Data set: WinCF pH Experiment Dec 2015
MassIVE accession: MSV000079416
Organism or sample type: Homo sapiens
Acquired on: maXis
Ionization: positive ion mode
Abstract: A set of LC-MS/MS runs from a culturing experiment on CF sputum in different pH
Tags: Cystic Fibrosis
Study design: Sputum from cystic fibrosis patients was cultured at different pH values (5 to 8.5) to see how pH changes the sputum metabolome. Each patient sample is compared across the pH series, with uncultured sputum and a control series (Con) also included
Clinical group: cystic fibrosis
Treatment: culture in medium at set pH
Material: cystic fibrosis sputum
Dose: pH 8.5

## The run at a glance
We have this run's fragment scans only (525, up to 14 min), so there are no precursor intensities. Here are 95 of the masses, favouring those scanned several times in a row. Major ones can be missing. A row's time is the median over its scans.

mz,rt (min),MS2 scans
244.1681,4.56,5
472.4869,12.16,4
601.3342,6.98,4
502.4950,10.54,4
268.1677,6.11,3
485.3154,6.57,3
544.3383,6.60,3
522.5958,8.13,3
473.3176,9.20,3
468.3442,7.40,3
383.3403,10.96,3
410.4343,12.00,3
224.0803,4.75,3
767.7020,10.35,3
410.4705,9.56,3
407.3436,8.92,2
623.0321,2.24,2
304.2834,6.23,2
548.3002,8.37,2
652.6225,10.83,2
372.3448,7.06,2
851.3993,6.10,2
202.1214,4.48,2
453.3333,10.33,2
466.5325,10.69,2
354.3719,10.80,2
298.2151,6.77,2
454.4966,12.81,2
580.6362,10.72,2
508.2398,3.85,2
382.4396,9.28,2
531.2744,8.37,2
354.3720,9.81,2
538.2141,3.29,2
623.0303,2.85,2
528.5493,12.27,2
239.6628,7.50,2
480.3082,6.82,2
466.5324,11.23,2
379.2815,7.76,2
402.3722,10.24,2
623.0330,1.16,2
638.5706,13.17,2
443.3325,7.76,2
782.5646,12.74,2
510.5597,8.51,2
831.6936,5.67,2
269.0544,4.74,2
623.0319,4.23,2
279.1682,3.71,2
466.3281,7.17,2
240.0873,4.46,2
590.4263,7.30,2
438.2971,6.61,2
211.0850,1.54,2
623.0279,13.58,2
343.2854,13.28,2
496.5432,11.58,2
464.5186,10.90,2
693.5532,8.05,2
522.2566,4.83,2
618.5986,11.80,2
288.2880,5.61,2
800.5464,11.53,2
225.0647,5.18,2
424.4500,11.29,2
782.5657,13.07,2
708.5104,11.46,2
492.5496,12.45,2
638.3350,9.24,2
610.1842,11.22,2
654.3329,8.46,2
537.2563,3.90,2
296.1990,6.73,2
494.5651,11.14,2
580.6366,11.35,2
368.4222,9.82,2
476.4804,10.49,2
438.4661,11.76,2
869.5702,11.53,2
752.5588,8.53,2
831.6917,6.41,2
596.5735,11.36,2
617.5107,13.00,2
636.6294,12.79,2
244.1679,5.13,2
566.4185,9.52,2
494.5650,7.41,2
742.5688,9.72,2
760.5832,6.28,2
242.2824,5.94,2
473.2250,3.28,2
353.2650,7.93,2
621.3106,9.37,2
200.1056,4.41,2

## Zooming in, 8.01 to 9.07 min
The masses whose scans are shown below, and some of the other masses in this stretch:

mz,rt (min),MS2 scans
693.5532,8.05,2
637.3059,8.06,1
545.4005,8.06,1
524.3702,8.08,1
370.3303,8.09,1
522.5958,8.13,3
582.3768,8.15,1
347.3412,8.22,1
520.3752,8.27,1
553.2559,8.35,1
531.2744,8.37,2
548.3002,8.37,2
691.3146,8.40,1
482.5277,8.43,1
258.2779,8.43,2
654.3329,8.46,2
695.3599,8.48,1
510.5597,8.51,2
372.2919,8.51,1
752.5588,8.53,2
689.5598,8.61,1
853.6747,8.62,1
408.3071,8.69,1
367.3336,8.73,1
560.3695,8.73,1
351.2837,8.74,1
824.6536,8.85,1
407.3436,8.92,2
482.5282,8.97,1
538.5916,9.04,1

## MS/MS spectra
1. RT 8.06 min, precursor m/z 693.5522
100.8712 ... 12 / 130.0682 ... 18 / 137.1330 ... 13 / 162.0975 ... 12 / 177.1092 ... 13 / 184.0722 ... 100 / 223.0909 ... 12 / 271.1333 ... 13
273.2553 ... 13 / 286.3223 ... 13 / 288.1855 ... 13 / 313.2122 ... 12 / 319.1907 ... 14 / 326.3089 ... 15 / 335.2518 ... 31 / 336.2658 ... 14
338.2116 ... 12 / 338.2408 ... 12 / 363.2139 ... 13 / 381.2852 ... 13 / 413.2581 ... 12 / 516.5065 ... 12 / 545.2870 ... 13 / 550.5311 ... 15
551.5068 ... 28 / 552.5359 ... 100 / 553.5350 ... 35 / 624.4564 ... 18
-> Precursor loses C2H8NO4P to 552.5359. Fragments with one fitting formula: 137.1330 C10H17+. Formula: undetermined. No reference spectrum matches.

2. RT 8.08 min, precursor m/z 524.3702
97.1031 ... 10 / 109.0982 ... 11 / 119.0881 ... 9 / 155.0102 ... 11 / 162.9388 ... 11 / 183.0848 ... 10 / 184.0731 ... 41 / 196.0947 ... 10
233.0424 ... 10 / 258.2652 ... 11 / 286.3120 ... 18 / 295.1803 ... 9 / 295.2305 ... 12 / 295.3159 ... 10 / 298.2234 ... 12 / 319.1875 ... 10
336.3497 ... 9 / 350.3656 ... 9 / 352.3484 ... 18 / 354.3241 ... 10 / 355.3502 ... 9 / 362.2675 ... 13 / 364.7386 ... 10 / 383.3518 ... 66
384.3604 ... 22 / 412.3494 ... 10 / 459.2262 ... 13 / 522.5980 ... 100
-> Tentative composition C26H55NO7P+.

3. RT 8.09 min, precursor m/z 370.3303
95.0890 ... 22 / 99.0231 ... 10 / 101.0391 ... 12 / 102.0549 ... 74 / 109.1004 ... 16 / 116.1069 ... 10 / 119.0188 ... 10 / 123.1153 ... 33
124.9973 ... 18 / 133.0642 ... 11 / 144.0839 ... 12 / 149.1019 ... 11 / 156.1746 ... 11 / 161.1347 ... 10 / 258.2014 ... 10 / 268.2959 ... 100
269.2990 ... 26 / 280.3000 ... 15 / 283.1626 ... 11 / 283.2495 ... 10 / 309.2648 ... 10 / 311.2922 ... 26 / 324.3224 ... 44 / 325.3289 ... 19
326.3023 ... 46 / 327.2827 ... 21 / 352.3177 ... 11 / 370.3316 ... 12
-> The ion is C22H44NO3+.

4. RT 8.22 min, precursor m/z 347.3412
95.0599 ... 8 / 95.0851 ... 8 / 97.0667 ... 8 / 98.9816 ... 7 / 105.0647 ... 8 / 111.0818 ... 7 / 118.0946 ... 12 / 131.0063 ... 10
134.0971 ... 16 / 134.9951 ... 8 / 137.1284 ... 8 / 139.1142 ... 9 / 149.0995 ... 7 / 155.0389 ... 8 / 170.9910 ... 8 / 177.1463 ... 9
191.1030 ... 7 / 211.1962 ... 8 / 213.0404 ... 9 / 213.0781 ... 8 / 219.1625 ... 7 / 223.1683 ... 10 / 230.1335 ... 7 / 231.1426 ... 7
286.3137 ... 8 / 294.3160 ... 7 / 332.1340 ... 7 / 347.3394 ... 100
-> Fragments with one fitting formula: 134.0971 C9H12N+, 105.0647 C3H9N2O2+, 95.0851 C7H11+, 95.0599 C5H7N2+. Formula: undetermined. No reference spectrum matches.

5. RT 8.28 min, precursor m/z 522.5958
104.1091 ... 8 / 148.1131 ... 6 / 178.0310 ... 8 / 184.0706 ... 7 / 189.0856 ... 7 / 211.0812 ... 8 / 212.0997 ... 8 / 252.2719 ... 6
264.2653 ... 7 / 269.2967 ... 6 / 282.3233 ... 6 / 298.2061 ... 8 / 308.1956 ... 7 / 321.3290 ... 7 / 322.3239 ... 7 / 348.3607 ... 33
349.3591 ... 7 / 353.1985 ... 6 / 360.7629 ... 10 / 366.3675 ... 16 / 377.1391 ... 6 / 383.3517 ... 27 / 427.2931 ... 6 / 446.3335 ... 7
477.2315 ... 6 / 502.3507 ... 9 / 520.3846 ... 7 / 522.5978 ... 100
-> Tentative composition C36H76N+. A better scan would help confirm this.

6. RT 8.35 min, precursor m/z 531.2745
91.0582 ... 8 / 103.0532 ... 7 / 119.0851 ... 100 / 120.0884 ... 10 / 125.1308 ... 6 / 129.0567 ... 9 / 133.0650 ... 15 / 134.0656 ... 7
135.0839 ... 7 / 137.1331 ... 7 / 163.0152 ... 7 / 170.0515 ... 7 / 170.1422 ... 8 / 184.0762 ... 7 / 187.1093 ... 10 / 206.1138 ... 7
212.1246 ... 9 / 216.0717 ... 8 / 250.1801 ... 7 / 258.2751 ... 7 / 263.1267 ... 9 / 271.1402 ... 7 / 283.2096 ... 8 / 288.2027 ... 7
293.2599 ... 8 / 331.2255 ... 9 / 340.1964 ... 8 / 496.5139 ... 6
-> Fragments with one fitting formula: 119.0851 C9H11+, 103.0532 C8H7+. Formula: undetermined. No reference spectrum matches.

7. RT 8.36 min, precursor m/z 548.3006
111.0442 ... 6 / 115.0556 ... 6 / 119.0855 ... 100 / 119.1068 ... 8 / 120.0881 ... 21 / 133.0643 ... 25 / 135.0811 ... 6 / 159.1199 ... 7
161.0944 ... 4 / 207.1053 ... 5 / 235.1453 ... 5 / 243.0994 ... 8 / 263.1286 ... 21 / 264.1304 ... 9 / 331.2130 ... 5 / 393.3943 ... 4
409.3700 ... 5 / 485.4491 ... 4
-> Fragments with one fitting formula: 135.0811 C9H11O+, 119.1068 C6H15O2+, 119.0855 C9H11+, 111.0442 C6H7O2+. Formula: undetermined. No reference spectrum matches.

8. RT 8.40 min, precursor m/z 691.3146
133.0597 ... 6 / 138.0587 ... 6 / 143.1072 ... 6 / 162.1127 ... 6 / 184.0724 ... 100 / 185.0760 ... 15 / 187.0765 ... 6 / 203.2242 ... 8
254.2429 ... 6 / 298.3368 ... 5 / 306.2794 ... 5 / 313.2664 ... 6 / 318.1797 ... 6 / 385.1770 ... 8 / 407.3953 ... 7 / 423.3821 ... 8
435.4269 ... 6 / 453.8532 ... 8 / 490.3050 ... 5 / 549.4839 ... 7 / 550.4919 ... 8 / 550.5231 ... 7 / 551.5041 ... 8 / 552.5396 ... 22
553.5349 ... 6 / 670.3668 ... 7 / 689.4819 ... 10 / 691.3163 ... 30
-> Fragments with one fitting formula: 162.1127 C7H16NO3+, 143.1072 C8H15O2+. Formula: undetermined. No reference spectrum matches.

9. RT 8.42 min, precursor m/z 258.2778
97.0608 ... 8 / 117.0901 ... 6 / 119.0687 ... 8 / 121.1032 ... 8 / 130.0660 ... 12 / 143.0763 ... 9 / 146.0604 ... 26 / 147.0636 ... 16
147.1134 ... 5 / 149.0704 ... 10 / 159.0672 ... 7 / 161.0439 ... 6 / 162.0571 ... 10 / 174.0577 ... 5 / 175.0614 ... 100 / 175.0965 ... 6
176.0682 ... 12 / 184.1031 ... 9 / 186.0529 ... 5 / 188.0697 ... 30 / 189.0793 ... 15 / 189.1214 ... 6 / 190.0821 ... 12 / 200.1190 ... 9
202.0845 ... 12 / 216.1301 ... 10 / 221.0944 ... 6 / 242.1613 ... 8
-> Tentative composition C16H36NO+. Some main peaks are unassigned, so the spectrum may be mixed.

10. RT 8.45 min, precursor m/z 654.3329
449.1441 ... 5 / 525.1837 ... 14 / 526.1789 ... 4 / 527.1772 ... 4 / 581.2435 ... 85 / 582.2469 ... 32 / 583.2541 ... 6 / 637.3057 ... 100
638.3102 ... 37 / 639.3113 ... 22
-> Precursor loses NH3 to 637.3057. Formula: undetermined. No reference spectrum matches.

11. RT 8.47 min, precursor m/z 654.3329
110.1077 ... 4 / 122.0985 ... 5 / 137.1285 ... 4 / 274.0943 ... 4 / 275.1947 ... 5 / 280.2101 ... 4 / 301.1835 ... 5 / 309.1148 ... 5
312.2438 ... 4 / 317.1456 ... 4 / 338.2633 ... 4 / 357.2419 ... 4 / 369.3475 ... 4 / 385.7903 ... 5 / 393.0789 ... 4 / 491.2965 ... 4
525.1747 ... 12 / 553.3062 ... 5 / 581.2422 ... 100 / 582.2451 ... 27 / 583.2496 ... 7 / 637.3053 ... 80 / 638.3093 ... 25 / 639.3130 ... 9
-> Tentative composition C33H54NO8P2+. This spectrum alone may not be enough to confirm it.
Peak assignments:
- m/z 274.0943 C8H22NO5P2+
- m/z 280.2101 C13H30NO5+
- m/z 357.2419 C23H33O3+
- m/z 369.3475 C27H45+
- m/z 525.1747 C25H35O8P2+ (loss of C8H19N)
- m/z 581.2422 C29H43O8P2+ (loss of C4H11N)
- m/z 637.3053 C33H51O8P2+ (loss of NH3)
Chance of each structure for C33H50O8P2 [M+NH4]+:
- CC(C)(C)c1ccc(OP2(=O)OCC3(CO2)COP(=O)(Oc2ccc(C(C)(C)C)cc2C(C)(C)C)OC3)c(C(C)(C)C)c1, p=25%
- none of these, p=75%

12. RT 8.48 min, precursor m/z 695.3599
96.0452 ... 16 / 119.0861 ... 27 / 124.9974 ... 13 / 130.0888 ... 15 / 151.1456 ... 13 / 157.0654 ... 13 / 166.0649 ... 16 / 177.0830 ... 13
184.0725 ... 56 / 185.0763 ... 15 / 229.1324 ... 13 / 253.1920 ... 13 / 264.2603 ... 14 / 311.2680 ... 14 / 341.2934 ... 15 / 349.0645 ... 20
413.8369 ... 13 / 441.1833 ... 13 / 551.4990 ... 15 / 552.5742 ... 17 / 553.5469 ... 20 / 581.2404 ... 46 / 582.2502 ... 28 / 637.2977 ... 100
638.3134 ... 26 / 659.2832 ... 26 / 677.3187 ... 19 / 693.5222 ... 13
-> Fragments with one fitting formula: 119.0861 C9H11+. Formula: undetermined. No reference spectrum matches.

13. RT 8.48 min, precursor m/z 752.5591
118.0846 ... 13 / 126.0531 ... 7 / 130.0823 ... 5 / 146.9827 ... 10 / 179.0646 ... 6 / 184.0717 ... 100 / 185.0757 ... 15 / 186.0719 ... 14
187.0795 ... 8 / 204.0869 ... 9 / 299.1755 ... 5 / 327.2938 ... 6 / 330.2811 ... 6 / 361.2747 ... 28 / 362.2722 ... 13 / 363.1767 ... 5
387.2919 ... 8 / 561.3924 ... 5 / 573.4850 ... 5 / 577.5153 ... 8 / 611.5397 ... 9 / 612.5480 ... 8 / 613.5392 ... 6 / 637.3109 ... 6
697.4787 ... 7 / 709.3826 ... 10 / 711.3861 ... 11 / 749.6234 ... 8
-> Tentative composition C43H79NO7P+. A better scan would help confirm this.
Peak assignments:
- m/z 146.9827 C4H4O4P+
- m/z 184.0717 C5H15NO4P+
- m/z 299.1755 C16H28O3P+
- m/z 573.4850 C37H65O4+ (loss of C6H14NO3P)
- m/z 577.5153 C37H69O4+ (loss of C6H10NO3P)
- m/z 611.5397 C41H71O3+ (loss of C2H8NO4P)
- m/z 612.5480 C37H75NO3P+ (loss of C6H4O4)

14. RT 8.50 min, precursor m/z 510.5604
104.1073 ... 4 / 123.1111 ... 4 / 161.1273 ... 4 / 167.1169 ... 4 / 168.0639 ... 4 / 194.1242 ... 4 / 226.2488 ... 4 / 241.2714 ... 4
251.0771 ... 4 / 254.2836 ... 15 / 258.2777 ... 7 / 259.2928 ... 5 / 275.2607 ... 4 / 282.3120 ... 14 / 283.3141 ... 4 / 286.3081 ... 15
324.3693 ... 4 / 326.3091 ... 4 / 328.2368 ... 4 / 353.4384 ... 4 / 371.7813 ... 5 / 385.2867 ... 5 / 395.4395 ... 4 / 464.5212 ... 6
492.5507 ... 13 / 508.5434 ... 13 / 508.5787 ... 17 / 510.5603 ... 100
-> Tentative composition C34H72NO+. A better scan would help confirm this.

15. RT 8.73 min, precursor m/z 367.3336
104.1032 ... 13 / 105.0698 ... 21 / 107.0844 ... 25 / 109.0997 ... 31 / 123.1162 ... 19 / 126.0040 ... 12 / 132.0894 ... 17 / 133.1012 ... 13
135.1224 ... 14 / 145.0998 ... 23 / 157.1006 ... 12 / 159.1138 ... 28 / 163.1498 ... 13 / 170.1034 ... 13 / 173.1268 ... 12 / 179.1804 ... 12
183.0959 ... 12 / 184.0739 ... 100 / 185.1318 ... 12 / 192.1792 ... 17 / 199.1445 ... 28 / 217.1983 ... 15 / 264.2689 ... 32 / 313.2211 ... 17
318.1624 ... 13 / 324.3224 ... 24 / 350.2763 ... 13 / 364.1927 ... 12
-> Fragments with one fitting formula: 157.1006 C12H13+, 133.1012 C10H13+, 123.1162 C9H15+, 105.0698 C8H9+. Formula: undetermined. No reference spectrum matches.

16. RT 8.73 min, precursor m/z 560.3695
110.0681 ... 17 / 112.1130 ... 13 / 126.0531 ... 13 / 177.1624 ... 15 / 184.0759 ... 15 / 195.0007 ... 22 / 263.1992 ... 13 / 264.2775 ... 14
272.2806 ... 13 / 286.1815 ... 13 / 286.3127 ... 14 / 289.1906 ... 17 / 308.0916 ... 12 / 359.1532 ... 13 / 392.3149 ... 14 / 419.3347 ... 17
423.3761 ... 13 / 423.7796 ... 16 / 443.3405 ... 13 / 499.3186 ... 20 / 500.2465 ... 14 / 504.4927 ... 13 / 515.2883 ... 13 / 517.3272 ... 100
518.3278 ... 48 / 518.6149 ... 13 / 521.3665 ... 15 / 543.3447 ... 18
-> Precursor loses NH3 to 543.3447. Formula: undetermined. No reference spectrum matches.

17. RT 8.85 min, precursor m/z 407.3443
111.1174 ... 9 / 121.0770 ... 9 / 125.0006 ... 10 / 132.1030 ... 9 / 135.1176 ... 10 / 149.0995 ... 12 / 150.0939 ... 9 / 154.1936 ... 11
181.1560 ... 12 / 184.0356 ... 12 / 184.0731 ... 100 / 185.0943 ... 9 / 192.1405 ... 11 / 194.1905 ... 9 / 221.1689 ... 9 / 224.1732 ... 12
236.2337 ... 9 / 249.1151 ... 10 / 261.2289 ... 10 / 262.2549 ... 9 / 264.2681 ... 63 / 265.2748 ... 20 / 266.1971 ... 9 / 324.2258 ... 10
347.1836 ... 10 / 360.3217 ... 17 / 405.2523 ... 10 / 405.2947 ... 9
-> Fragments with one fitting formula: 111.1174 C8H15+. Formula: undetermined. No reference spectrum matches.

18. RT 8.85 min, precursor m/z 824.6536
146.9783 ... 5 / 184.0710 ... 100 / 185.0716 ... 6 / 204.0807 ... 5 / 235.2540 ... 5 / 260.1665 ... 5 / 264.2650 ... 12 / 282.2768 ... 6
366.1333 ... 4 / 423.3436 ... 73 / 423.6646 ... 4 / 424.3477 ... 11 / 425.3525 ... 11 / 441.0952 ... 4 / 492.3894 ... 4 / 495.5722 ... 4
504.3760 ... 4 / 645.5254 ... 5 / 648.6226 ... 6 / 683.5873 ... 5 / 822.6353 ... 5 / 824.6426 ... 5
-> Tentative composition C48H91NO7P+. A better scan would help confirm this.
Peak assignments:
- m/z 204.0807 C15H10N+
- m/z 282.2768 C18H36NO+
- m/z 423.3436 C26H47O4+
- m/z 504.3760 C27H55NO5P+

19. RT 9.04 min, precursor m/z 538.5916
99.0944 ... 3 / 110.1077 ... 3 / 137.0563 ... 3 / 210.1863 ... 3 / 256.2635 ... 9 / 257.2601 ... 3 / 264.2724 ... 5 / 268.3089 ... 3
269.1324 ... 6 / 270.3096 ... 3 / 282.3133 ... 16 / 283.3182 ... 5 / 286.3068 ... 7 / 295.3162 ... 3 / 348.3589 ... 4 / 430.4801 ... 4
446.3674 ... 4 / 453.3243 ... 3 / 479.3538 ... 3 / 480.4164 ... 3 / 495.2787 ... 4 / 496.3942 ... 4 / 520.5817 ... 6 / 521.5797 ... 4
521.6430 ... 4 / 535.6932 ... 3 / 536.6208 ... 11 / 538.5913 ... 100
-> Tentative composition C36H76NO+. A better scan would help confirm this.

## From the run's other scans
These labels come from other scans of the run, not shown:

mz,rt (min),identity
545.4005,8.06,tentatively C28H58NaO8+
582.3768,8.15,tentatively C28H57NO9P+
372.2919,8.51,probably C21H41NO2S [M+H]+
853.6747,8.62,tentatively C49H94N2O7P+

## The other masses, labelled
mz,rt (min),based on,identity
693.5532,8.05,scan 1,unlabelled
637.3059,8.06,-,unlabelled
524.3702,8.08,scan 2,tentatively C26H55NO7P+
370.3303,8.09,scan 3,probably C22H44NO3+
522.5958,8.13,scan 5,tentatively C36H76N+
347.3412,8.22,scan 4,unlabelled
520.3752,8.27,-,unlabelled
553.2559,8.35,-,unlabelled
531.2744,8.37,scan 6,unlabelled
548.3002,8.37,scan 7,unlabelled
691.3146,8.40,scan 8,unlabelled
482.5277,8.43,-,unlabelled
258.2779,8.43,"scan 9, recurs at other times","tentatively C16H36NO+ (the spectrum may be mixed) (perhaps background, or a peak's tail)"
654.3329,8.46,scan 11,tentatively C33H54NO8P2+
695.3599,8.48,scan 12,unlabelled
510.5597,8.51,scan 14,tentatively C34H72NO+
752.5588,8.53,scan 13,tentatively C43H79NO7P+
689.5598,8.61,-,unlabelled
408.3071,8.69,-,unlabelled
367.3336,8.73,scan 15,unlabelled
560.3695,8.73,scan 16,unlabelled
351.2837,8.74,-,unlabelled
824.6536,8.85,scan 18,tentatively C48H91NO7P+
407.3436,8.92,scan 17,unlabelled
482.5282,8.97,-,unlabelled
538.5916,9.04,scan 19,tentatively C36H76NO+